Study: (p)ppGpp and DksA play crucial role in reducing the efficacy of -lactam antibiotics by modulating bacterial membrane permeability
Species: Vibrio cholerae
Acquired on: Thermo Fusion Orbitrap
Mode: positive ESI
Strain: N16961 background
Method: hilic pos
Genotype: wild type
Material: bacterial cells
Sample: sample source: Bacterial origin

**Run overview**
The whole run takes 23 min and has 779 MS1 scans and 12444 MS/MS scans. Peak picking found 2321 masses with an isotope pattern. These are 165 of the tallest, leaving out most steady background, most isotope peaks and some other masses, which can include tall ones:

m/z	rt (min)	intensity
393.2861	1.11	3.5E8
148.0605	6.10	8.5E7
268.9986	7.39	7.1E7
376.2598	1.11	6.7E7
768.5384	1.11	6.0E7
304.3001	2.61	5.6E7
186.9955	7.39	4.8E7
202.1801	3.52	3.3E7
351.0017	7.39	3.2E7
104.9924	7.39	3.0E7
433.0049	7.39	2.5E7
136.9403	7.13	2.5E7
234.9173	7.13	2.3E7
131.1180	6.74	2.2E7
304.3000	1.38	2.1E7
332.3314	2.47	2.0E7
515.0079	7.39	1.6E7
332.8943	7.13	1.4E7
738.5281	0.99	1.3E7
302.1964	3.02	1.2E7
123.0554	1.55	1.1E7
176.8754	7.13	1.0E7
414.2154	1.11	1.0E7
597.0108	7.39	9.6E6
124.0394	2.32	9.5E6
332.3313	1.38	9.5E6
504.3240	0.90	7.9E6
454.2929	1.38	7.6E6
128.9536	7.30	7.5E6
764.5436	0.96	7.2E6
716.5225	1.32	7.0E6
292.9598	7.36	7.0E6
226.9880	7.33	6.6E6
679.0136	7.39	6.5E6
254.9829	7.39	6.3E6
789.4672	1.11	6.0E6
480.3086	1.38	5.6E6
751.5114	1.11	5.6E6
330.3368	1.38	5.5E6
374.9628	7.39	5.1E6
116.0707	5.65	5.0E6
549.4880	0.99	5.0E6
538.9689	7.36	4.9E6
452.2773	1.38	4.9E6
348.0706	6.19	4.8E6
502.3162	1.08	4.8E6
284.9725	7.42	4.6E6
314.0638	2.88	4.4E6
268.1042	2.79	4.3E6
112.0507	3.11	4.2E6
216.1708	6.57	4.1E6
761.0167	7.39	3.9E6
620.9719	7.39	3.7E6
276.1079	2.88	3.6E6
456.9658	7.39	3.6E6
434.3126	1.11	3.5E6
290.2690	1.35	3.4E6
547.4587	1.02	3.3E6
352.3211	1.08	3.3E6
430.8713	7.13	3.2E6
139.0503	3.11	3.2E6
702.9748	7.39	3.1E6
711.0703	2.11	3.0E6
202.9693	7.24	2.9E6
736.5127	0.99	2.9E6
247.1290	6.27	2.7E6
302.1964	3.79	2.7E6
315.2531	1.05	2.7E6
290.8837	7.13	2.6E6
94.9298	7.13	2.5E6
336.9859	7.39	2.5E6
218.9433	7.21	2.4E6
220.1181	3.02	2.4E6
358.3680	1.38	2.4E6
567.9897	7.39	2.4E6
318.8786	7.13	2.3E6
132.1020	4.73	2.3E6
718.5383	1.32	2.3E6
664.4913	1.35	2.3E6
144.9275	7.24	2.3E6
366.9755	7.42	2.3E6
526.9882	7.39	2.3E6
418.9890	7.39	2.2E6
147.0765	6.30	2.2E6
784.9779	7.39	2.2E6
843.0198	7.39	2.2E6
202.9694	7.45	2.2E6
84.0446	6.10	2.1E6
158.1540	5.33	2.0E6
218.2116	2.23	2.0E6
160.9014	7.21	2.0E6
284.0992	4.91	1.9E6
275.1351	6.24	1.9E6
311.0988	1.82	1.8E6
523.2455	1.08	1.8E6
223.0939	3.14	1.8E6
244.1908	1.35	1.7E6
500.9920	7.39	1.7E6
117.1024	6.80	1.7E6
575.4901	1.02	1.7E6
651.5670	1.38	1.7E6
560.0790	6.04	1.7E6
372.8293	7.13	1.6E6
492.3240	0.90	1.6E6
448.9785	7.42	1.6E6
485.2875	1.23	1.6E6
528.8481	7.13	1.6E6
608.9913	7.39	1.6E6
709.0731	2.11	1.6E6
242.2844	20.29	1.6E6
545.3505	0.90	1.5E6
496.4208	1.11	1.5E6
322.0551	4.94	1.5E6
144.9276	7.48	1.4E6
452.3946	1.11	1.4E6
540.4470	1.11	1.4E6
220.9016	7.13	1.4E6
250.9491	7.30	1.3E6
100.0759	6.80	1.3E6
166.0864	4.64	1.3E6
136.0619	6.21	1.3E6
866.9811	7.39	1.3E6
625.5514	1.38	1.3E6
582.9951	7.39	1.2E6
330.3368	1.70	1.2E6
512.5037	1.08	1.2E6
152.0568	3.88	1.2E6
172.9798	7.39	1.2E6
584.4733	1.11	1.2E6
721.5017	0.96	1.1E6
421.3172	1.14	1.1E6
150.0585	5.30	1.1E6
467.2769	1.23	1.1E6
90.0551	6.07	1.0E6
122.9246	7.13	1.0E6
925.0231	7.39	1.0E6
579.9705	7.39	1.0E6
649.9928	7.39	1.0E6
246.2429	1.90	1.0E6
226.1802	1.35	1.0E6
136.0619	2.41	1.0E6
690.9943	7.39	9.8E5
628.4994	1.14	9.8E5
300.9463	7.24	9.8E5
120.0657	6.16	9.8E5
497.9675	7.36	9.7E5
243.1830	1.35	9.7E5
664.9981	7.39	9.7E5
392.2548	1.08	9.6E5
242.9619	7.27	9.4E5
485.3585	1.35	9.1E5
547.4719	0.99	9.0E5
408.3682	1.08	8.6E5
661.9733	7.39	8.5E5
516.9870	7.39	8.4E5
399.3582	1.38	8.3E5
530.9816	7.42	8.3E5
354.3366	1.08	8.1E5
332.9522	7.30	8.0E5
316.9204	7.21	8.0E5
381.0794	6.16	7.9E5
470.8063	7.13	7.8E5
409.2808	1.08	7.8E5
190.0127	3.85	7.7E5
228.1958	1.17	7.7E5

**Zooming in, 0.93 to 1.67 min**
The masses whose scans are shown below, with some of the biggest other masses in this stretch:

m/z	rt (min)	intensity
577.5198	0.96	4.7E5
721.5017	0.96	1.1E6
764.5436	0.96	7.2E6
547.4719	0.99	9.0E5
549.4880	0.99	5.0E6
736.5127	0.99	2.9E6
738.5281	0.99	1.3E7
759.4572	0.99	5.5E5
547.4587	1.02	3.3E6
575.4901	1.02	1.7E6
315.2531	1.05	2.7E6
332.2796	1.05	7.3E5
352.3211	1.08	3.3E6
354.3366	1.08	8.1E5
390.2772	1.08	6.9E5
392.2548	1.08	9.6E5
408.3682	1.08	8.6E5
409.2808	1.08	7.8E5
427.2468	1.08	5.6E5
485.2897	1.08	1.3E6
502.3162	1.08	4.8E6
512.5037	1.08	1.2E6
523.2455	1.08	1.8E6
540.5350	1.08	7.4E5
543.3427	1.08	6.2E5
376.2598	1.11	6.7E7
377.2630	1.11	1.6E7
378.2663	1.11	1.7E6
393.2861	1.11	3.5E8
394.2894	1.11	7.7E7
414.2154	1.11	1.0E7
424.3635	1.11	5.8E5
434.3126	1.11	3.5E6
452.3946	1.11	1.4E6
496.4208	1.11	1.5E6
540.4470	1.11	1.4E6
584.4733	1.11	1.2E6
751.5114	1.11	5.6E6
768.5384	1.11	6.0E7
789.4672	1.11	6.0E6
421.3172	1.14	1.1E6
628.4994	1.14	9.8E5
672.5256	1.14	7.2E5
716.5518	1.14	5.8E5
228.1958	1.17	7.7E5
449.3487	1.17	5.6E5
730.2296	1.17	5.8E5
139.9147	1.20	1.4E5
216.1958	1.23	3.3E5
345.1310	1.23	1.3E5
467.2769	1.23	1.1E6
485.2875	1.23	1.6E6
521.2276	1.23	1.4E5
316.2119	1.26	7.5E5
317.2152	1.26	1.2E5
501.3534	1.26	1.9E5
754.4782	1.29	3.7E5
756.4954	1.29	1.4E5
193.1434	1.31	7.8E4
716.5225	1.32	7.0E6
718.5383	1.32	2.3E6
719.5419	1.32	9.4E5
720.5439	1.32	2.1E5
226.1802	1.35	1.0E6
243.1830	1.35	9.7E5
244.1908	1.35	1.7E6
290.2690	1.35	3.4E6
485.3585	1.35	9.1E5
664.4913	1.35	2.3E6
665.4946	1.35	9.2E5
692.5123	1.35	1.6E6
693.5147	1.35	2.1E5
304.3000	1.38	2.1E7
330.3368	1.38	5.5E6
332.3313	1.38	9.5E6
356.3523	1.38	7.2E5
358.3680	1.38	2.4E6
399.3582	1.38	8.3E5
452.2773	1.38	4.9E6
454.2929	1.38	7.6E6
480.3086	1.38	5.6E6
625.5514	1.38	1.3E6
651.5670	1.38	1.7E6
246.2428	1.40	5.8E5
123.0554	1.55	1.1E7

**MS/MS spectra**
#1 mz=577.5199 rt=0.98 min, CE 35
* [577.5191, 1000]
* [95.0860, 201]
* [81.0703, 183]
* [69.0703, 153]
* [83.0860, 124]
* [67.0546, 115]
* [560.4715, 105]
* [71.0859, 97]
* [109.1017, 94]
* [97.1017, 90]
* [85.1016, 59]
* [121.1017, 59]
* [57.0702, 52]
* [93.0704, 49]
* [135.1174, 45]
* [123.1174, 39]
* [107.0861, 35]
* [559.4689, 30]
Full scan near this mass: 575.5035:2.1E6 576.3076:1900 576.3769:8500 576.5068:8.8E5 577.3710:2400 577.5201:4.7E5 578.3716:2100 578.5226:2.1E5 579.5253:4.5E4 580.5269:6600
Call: The ion is C37H69O4+.

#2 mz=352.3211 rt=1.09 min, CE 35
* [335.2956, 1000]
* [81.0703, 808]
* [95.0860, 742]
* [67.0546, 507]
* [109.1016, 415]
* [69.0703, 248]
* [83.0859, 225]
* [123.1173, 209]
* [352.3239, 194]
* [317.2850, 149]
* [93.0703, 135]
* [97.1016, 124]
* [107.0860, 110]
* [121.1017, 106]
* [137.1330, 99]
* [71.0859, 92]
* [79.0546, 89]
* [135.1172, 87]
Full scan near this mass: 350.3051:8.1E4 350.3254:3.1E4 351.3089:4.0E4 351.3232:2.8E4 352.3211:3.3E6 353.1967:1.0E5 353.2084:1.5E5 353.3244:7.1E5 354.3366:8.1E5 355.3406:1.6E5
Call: Assigned ions: 335.2956 C22H39O2+, 81.0703 C6H9+. Tentatively the lipid FA 22:3 (C22H38O2, [M+NH4]+).

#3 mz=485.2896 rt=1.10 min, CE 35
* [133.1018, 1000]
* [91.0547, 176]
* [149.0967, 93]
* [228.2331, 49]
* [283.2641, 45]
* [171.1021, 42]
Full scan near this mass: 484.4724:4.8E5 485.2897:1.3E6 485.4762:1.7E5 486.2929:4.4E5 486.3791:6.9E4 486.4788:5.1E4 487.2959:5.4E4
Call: Peaks explained: 283.2641 C18H35O2+, 171.1021 C9H15O3+, 149.0967 C10H13O+, 133.1018 C10H13+, 91.0547 C7H7+. [M+H]+ of C29H40O6, probably CCCc1ccc(C2OC(C(O)CO)C3OC(c4ccc(CCC)cc4)OC(CCC)C3O2)cc1.
Possible structures for C29H40O6 [M+H]+ (probability):
CCCc1ccc(C2OC(C(O)CO)C3OC(c4ccc(CCC)cc4)OC(CCC)C3O2)cc1: 0.79
none of these: 0.21

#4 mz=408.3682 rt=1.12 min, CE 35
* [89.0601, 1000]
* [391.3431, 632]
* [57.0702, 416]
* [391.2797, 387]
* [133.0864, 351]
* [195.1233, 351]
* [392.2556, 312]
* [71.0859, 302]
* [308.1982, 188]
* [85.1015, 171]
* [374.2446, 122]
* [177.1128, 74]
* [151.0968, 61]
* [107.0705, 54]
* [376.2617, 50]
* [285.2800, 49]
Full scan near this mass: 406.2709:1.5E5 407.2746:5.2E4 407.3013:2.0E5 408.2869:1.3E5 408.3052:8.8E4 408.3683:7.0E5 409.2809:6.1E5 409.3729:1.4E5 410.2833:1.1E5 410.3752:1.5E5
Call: C22H50NO5+; most likely C22H46O5 as [M+NH4]+. No structure assigned. Likely class: Organooxygen compounds.
Possible structures for C22H46O5 [M+NH4]+ (probability):
2-[2-[2-(2-tetradecoxyethoxy)ethoxy]ethoxy]ethanol, CCCCCCCCCCCCCCOCCOCCOCCOCCO: 0.52
none of these: 0.48

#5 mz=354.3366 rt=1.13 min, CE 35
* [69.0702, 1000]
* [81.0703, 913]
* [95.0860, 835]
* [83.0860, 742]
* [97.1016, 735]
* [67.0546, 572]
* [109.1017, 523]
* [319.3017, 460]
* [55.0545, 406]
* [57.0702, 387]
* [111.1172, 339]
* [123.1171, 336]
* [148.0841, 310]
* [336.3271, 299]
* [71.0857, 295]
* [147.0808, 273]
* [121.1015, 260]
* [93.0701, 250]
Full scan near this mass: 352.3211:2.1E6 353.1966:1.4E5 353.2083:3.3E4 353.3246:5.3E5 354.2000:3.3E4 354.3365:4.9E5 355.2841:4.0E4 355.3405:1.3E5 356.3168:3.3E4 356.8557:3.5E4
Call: Fragments: 95.0860 C7H11+, 81.0703 C6H9+, 69.0702 C5H9+. The ion is C22H44NO2+.

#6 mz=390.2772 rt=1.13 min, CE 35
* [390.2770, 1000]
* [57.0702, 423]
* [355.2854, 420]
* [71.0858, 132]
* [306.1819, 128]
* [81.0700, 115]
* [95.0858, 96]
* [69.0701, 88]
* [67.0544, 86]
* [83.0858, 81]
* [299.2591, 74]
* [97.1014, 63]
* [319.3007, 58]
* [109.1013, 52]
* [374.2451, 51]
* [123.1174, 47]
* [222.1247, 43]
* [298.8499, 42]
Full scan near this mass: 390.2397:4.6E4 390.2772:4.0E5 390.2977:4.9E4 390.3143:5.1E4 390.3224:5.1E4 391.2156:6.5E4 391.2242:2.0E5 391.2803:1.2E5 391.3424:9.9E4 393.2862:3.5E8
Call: The ion is C22H41KNO2+. Another ion of the same compound would help confirm this.

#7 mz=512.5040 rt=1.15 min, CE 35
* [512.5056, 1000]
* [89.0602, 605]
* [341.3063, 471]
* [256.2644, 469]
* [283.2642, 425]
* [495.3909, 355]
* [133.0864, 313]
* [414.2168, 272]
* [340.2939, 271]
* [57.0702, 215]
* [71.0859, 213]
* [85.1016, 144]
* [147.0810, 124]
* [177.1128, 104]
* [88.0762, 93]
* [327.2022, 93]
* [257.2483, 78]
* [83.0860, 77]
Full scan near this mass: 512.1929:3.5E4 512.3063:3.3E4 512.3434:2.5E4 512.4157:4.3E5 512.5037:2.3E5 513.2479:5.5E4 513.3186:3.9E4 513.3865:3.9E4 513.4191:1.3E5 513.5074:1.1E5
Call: Best ion formula, uncertain: C32H66NO3+. The spectrum may be mixed.

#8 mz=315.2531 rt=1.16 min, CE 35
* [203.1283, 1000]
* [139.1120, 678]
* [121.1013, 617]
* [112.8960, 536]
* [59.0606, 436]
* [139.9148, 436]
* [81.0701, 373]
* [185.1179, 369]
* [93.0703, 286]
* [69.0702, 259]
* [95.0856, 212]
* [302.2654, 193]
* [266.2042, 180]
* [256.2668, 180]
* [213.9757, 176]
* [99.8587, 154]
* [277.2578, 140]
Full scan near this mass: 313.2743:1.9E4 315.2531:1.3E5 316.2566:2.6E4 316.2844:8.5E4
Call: C18H35O4+; most likely C18H34O4 as [M+H]+. No structure assigned.
Possible structures for C18H34O4 [M+H]+ (probability):
Dibutyl sebacate, CCCCOC(=O)CCCCCCCCC(=O)OCCCC: 0.19
10-octoxy-10-oxodecanoic acid, CCCCCCCCOC(=O)CCCCCCCCC(=O)O: 0.05
none of these: 0.76

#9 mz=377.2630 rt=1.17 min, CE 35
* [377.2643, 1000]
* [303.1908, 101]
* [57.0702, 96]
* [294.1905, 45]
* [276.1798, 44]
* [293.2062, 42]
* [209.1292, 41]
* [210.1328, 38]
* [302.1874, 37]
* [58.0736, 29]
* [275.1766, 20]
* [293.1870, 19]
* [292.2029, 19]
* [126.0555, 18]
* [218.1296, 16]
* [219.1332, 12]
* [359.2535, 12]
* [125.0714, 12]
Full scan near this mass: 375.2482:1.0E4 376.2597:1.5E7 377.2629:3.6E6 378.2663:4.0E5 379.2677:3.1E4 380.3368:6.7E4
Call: The ion is C21H34N3O3+. What was isolated is the M+1 isotope of that ion.

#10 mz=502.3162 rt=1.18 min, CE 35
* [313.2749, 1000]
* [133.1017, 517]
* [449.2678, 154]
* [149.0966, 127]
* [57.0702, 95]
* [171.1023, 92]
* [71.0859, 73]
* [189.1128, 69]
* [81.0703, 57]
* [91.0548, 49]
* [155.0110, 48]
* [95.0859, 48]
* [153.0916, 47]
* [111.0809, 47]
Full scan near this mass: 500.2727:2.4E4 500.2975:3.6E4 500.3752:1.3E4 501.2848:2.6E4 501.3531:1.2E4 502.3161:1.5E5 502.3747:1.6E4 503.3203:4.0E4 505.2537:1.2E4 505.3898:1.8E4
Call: Comes out with scan 3, and the two masses fit one molecule, C29H40O6, as [M+H]+ there and [M+NH4]+ here. [M+NH4]+ of C29H40O6, probably CCCc1ccc(C2OC(C(O)CO)C3OC(c4ccc(CCC)cc4)OC(CCC)C3O2)cc1. A better scan would help confirm this.
Possible structures for C29H40O6 [M+NH4]+ (probability):
CCCc1ccc(C2OC(C(O)CO)C3OC(c4ccc(CCC)cc4)OC(CCC)C3O2)cc1: 0.75
none of these: 0.25

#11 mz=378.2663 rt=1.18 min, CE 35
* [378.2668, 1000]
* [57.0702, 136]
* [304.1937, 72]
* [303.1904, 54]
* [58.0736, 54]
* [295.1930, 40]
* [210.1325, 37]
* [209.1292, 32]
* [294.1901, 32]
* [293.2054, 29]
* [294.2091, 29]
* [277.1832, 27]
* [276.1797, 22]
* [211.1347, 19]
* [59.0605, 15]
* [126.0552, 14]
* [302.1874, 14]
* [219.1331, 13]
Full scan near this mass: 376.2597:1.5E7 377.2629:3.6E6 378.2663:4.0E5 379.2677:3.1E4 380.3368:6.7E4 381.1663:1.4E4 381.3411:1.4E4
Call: Best ion formula, uncertain: C21H34N3O3+. What was isolated is the M+2 isotope of that ion.

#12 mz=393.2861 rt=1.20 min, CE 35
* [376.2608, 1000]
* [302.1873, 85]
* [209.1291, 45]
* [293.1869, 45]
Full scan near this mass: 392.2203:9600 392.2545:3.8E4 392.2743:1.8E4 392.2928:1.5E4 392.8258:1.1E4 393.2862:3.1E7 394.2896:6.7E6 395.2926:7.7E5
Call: [M+NH4]+ of C21H33N3O3; best candidate, uncertain: CC(C)(C)C(=O)Nc1cc(NC(=O)C(C)(C)C)cc(NC(=O)C(C)(C)C)c1. Likely class: Benzene and substituted derivatives.
Possible structures for C21H33N3O3 [M+NH4]+ (probability):
CC(C)(C)C(=O)Nc1cc(NC(=O)C(C)(C)C)cc(NC(=O)C(C)(C)C)c1: 0.66
N-[3,5-bis(2-methylbutanoylamino)phenyl]-2-methylbutanamide, CCC(C)C(=O)Nc1cc(NC(=O)C(C)CC)cc(NC(=O)C(C)CC)c1: 0.05
none of these: 0.29

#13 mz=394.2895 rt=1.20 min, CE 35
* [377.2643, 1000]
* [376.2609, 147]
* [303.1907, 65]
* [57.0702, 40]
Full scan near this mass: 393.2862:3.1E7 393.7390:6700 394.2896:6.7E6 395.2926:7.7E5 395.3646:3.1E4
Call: Best ion formula, uncertain: C21H37N4O3+. What was isolated is the M+1 isotope of that ion.

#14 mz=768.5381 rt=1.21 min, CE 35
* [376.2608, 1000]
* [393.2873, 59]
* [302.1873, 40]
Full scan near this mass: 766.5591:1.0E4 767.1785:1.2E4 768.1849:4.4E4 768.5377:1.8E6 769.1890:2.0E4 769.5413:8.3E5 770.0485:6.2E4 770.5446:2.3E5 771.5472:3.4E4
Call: Comes out with scan 12, and the two masses fit one molecule, C21H33N3O3, as [M+NH4]+ there and [2M+NH4]+ here. [2M+NH4]+ of C21H33N3O3; best candidate, uncertain: CC(C)(C)C(=O)Nc1cc(NC(=O)C(C)(C)C)cc(NC(=O)C(C)(C)C)c1. Another ion of the same compound would help confirm this.

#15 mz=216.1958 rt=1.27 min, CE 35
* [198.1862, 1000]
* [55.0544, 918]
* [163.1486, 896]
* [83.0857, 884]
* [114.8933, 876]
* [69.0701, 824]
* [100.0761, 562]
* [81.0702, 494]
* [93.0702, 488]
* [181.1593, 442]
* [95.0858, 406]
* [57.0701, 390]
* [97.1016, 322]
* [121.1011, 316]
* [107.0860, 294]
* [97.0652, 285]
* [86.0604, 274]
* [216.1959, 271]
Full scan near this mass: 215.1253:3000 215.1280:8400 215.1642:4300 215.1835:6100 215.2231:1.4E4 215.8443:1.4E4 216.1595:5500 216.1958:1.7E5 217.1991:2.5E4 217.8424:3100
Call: The ion is C12H26NO2+.

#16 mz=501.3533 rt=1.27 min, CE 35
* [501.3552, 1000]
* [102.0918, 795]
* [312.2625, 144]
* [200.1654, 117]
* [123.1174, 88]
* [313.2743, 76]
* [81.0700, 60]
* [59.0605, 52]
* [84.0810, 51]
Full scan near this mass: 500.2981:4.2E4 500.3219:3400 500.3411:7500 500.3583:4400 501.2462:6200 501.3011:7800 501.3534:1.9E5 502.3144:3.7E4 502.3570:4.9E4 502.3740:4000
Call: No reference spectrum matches. Ranked ion formulas (unconfirmed): C26H49N2O7+ 0.45. Fragments with one fitting formula: 123.1174 C9H15+, 102.0918 C5H12NO+, 84.0810 C5H10N+, 81.0700 C6H9+, 59.0605 C2H7N2+.

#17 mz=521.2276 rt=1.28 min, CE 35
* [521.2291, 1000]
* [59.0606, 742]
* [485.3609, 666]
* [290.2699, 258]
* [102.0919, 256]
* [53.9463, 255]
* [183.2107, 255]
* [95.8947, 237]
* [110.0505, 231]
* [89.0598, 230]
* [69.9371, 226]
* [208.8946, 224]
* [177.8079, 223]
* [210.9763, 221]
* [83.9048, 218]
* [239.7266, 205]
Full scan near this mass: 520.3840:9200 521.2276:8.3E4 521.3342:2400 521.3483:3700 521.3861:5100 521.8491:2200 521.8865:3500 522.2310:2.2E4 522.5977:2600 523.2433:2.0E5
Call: The ion is C22H43KO9P+. Another ion of the same compound would help confirm this. Much of the strong signal is not assigned to this ion.

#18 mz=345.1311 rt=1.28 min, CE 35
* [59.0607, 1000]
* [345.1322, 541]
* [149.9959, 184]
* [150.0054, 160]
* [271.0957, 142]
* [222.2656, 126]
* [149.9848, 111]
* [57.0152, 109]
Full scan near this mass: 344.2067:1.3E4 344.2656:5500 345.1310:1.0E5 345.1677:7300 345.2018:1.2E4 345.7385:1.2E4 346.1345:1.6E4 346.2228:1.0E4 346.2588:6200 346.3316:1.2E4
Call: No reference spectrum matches. Ranked ion formulas (unconfirmed): C15H17N6O4+ 0.55. The first would be C15H16N6O4 as [M+H]+. Fragments with one fitting formula: 59.0607 C2H7N2+.

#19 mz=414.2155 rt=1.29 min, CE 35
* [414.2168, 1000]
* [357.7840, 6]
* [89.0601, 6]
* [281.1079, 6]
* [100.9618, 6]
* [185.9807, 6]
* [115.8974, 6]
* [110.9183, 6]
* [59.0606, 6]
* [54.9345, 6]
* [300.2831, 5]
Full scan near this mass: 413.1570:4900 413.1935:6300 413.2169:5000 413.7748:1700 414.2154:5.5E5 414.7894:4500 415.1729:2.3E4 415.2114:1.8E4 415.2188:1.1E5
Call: Elutes with scan 12, and the two masses fit one molecule, C21H33N3O3, as [M+NH4]+ there and [M+K]+ here. So this ion is probably C21H33KN3O3+.

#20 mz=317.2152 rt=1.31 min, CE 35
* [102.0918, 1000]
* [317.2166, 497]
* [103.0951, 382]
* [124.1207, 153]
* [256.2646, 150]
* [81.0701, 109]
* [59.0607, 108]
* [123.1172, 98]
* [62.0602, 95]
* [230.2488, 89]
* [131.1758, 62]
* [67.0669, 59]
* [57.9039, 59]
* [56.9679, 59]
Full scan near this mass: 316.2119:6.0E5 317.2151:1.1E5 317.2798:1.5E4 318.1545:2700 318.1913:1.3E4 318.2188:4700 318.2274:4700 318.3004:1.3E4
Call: Best ion formula, uncertain: C16H30NO5+. What was isolated is the M+1 isotope of that ion.

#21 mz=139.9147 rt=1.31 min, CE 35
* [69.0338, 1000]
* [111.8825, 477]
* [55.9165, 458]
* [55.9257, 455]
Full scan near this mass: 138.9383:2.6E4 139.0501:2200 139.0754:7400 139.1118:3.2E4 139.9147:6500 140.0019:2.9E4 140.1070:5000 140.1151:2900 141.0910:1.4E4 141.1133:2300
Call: Reads as inorganic or metal-containing ion. The spectrum may be mixed.

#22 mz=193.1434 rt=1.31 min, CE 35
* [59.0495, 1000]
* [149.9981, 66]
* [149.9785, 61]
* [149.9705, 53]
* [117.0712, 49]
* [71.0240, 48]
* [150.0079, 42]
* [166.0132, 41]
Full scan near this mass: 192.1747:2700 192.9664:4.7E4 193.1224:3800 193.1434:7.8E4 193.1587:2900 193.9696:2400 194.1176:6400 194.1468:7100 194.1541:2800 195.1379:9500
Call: The ion is C9H21O4+. A better scan would help confirm this.
Possible structures for C9H20O4 [M+H]+ (probability):
2-[2-(2-hydroxypropoxy)propoxy]propan-1-ol, CC(O)COC(C)COC(C)CO: 0.21
CC(CO)OCCCOCCCO (in silico): 0.03
none of these: 0.76

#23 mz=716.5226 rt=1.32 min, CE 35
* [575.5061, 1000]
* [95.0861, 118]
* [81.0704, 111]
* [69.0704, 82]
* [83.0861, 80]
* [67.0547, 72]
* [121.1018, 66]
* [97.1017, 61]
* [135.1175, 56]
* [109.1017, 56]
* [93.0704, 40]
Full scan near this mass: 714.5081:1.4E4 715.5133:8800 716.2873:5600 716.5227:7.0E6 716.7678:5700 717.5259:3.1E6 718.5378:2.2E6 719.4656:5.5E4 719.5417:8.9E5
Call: Assigned ions: 575.5061 C37H67O4+, 95.0861 C7H11+, 81.0704 C6H9+, 69.0704 C5H9+. PE 34:2, C39H74NO8P, [M+H]+; phosphatidylethanolamine by its class-specific fragments.

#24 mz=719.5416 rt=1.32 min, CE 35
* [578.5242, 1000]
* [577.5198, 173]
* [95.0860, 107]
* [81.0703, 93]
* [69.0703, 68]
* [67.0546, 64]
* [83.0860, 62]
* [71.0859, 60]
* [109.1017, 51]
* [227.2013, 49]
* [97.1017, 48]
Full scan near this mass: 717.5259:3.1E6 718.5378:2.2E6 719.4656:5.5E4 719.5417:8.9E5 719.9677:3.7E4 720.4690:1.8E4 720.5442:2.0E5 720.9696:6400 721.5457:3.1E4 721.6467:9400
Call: The ion is C39H77NO8P+. What was isolated is the M+1 isotope of that ion.

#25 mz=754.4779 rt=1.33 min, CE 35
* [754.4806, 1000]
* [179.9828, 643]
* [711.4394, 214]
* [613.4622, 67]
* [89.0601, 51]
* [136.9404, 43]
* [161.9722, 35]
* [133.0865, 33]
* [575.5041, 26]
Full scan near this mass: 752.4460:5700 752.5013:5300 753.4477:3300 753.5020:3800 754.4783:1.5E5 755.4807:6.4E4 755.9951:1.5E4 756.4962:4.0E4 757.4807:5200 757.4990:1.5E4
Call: Appears at about the same time as scan 23, and together they fit one molecule, C39H74NO8P, as [M+H]+ there and [M+K]+ here. Without that clue: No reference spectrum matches. No confident formula. Losses from the precursor: C2H8NO4P to 613.4622. Fragments with one fitting formula: 133.0865 C6H13O3+, 89.0601 C4H9O2+.

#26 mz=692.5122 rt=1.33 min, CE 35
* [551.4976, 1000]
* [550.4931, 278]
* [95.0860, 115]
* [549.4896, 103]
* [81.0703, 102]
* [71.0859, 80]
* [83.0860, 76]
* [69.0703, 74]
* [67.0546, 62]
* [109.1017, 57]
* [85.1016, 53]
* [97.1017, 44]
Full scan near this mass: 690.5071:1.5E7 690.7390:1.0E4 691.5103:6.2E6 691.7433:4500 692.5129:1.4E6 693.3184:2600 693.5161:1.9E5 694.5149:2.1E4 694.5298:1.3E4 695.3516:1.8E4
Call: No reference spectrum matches. No confident formula. Fragments with one fitting formula: 95.0860 C7H11+, 83.0860 C6H11+, 81.0703 C6H9+, 71.0859 C5H11+, 69.0703 C5H9+.

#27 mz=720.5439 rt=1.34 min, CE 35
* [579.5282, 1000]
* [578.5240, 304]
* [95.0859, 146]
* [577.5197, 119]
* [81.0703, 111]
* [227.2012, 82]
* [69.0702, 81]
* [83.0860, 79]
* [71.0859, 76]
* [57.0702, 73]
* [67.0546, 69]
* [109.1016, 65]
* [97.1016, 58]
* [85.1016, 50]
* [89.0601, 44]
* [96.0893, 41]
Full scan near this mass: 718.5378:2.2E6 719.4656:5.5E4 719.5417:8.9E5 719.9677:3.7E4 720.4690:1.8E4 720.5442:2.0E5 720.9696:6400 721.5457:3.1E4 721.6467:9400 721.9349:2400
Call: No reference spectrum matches. No confident formula. Losses from the precursor: C2H8NO4P to 579.5282. Fragments with one fitting formula: 95.0859 C7H11+, 83.0860 C6H11+, 81.0703 C6H9+, 71.0859 C5H11+, 69.0702 C5H9+.

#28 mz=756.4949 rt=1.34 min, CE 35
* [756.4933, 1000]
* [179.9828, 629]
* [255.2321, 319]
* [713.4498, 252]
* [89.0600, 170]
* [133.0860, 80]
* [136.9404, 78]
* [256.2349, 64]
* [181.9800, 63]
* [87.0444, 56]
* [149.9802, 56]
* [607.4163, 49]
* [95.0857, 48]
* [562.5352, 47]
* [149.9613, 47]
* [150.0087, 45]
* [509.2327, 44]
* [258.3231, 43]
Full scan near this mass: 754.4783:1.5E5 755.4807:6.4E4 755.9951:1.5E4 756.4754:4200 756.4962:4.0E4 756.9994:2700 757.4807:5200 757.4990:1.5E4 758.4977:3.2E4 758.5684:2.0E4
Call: Likely the lipid PE 34:1 (C39H76NO8P, [M+K]+). Another ion of the same compound would help confirm this.

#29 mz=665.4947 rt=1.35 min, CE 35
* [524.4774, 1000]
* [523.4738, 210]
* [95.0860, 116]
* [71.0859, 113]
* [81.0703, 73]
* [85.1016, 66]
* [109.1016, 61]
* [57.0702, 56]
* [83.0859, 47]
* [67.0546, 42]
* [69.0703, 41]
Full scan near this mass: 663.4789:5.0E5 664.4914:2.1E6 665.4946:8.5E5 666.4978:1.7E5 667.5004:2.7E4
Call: The ion is C35H71NO8P+. What was isolated is the M+1 isotope of that ion.

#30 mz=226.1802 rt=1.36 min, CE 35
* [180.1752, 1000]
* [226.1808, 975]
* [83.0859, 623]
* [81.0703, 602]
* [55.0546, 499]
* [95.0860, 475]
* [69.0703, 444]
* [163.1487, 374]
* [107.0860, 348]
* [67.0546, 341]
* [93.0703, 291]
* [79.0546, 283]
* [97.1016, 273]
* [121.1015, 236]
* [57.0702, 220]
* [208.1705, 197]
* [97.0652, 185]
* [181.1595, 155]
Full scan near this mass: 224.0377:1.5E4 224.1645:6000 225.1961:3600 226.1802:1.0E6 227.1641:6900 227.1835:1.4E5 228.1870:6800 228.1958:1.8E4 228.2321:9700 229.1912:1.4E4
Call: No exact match. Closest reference: FA 13:1;O2 ([M+H-H2O]+ 227.1642), shifted by -0.9840 (+HN -O). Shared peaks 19, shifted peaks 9. That gives C13H24NO2+. Reads as O replaced by NH (such as acid to amide). The link is tentative.

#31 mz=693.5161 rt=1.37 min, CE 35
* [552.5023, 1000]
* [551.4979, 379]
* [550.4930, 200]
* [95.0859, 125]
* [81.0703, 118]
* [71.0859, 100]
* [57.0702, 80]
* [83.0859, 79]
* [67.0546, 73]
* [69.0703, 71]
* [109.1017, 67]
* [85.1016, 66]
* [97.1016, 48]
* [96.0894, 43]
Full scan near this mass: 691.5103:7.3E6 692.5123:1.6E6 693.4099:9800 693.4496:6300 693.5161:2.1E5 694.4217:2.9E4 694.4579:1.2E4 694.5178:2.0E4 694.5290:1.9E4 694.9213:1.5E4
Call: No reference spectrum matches. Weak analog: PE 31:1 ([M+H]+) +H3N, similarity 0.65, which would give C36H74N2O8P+. No confident formula. Fragments with one fitting formula: 95.0859 C7H11+, 83.0859 C6H11+, 81.0703 C6H9+, 71.0859 C5H11+, 57.0702 C4H9+.

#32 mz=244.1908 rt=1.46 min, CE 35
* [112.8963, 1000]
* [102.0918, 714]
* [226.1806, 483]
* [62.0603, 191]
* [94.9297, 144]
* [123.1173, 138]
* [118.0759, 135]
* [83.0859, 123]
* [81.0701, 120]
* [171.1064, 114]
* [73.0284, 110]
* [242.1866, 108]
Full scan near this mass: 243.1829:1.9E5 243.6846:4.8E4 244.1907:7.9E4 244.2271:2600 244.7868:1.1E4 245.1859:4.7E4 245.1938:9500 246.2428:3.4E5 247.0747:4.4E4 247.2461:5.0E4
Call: Fragment formulas: 226.1806 C13H24NO2+, 102.0918 C5H12NO+. Best ion formula, uncertain: C13H26NO3+.

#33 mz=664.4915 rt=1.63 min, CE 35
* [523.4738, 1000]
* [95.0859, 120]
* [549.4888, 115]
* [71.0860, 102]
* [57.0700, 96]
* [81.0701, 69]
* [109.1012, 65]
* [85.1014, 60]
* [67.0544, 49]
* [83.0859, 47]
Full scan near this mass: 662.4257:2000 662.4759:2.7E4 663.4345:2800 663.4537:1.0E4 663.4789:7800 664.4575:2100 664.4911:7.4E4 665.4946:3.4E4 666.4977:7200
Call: Assigned product ions: 523.4738 C33H63O4+, 95.0859 C7H11+, 71.0860 C5H11+, 57.0700 C4H9+. PE 30:0, C35H70NO8P, [M+H]+; phosphatidylethanolamine by its class-specific fragments.

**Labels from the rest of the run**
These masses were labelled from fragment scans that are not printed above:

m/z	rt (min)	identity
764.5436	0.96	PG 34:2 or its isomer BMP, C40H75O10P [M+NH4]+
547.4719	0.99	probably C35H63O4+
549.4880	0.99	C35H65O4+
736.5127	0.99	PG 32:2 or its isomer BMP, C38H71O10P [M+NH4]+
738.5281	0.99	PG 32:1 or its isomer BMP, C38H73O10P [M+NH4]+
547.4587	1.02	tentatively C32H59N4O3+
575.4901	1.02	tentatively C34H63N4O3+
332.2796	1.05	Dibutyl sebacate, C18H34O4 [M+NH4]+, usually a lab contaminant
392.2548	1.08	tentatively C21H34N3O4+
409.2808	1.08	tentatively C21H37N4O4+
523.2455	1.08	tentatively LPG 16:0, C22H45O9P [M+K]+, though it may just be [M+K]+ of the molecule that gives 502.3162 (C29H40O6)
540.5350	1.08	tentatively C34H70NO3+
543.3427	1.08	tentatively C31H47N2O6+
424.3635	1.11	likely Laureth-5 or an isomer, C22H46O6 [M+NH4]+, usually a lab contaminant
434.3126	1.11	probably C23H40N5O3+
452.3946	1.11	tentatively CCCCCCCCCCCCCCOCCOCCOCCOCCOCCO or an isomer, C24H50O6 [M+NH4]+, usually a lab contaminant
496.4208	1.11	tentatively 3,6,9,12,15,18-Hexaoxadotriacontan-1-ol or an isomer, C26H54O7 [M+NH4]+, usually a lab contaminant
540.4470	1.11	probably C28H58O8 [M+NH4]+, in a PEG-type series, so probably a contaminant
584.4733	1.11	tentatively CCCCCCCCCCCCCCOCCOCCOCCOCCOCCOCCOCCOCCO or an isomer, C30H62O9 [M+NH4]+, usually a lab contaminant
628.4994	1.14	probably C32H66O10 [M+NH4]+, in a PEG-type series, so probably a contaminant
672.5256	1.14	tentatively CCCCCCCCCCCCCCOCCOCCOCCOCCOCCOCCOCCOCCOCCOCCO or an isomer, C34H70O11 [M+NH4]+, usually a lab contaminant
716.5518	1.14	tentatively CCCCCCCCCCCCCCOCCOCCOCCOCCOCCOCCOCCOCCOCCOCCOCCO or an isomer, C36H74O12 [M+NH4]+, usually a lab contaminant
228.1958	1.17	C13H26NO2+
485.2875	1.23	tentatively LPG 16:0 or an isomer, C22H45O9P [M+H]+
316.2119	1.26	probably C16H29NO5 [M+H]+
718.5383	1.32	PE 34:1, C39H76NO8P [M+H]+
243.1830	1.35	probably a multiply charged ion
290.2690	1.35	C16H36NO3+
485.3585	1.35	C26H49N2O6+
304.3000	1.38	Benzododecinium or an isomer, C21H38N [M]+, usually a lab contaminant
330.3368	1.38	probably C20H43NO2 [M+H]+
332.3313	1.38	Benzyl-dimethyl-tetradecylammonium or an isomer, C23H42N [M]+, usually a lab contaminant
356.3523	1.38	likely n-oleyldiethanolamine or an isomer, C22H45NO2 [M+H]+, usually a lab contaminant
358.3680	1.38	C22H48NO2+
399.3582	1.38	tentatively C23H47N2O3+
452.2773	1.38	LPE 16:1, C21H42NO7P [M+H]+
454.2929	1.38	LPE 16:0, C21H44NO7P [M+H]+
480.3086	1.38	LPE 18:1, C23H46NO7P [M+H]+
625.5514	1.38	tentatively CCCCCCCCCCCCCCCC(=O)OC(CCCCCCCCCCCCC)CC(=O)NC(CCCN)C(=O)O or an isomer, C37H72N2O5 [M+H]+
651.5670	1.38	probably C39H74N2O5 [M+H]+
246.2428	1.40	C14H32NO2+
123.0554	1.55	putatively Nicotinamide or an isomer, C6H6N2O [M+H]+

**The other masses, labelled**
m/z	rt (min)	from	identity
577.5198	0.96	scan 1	C37H69O4+
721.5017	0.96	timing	probably [M+H]+ of the molecule that gives 738.5281 (PG 32:1 or its isomer BMP)
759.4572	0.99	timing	probably [M+K]+ of the molecule that gives 738.5281 (PG 32:1 or its isomer BMP)
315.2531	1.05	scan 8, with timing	probably [M+H]+ of the molecule that gives 332.2796 (Dibutyl sebacate), usually a lab contaminant
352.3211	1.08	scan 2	tentatively FA 22:3, C22H38O2 [M+NH4]+
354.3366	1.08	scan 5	C22H44NO2+
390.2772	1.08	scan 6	probably C22H41KNO2+
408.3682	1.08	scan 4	probably C22H46O5 [M+NH4]+, in a PEG-type series, so probably a contaminant
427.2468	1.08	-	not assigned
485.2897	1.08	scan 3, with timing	probably [M+H]+ of the molecule that gives 502.3162 (C29H40O6)
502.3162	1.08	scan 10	likely CCCc1ccc(C2OC(C(O)CO)C3OC(c4ccc(CCC)cc4)OC(CCC)C3O2)cc1, C29H40O6 [M+NH4]+
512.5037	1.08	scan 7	tentatively C32H66NO3+ (the spectrum may be mixed)
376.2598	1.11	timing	probably [M+H]+ of the molecule that gives 393.2861 (C21H33N3O3), usually a lab contaminant
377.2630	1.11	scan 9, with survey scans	probably an isotope peak of 376.2598
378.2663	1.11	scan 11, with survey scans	probably an isotope peak of 376.2598
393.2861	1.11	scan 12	tentatively CC(C)(C)C(=O)Nc1cc(NC(=O)C(C)(C)C)cc(NC(=O)C(C)(C)C)c1, C21H33N3O3 [M+NH4]+, usually a lab contaminant
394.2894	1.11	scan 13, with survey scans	probably an isotope peak of 393.2861
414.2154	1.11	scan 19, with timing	probably [M+K]+ of the molecule that gives 393.2861 (C21H33N3O3), usually a lab contaminant
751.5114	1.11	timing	probably [2M+H]+ of the molecule that gives 393.2861 (C21H33N3O3), usually a lab contaminant
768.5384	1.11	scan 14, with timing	probably [2M+NH4]+ of the molecule that gives 393.2861 (C21H33N3O3), usually a lab contaminant
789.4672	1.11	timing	probably [2M+K]+ of the molecule that gives 393.2861 (C21H33N3O3), usually a lab contaminant
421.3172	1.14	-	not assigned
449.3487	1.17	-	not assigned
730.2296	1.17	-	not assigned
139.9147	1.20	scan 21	probably an inorganic or metal-containing ion
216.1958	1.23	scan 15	C12H26NO2+
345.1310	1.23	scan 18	not assigned
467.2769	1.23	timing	probably [M+H-H2O]+ of the molecule that gives 485.2875 (tentatively LPG 16:0 or an isomer)
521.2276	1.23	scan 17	probably C22H43KO9P+ (the spectrum may be mixed)
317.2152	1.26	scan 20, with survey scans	probably an isotope peak of 316.2119
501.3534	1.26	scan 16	not assigned
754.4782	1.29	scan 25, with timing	probably [M+K]+ of the molecule that gives 716.5225 (PE 34:2)
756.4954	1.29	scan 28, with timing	probably [M+K]+ of the molecule that gives 718.5383 (PE 34:1)
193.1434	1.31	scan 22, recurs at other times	probably C9H21O4+ (perhaps background, or a peak's tail)
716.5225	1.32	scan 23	PE 34:2, C39H74NO8P [M+H]+
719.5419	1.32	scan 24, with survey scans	probably an isotope peak of 718.5383
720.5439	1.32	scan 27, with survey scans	probably an isotope peak of 718.5383
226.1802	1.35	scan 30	C13H24NO2+
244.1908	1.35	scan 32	tentatively C13H26NO3+
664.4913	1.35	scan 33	PE 30:0, C35H70NO8P [M+H]+
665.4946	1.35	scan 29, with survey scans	probably an isotope peak of 664.4913
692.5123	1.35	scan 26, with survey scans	probably an isotope peak of 690.5070
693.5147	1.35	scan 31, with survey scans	probably an isotope peak of 690.5070

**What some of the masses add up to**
- At 0.99 min, 3 masses probably come from one molecule, PG 32:1 or its isomer BMP (C38H73O10P): 738.5281 [M+NH4]+, 721.5017 [M+H]+ and 759.4572 [M+K]+.
- At 1.05 min, 2 masses probably come from one molecule, Dibutyl sebacate (C18H34O4), usually a lab contaminant: 332.2796 [M+NH4]+ and 315.2531 [M+H]+.
- At 1.08 min, 2 masses probably come from one molecule, likely CCCc1ccc(C2OC(C(O)CO)C3OC(c4ccc(CCC)cc4)OC(CCC)C3O2)cc1 (C29H40O6): 502.3162 [M+NH4]+ and 485.2897 [M+H]+.
- At 1.11 min, 6 masses probably come from one molecule, tentatively CC(C)(C)C(=O)Nc1cc(NC(=O)C(C)(C)C)cc(NC(=O)C(C)(C)C)c1 (C21H33N3O3), usually a lab contaminant: 393.2861 [M+NH4]+, 376.2598 [M+H]+, 414.2154 [M+K]+, 751.5114 [2M+H]+, 768.5384 [2M+NH4]+ and 789.4672 [2M+K]+.
- At 1.23 min, 2 masses probably come from one molecule, tentatively LPG 16:0 or an isomer (C22H45O9P): 485.2875 [M+H]+ and 467.2769 [M+H-H2O]+.
- At 1.32 min, 2 masses probably come from one molecule, PE 34:2 (C39H74NO8P): 716.5225 [M+H]+ and 754.4782 [M+K]+.
- At 1.32 min, 2 masses probably come from one molecule, PE 34:1 (C39H76NO8P): 718.5383 [M+H]+ and 756.4954 [M+K]+.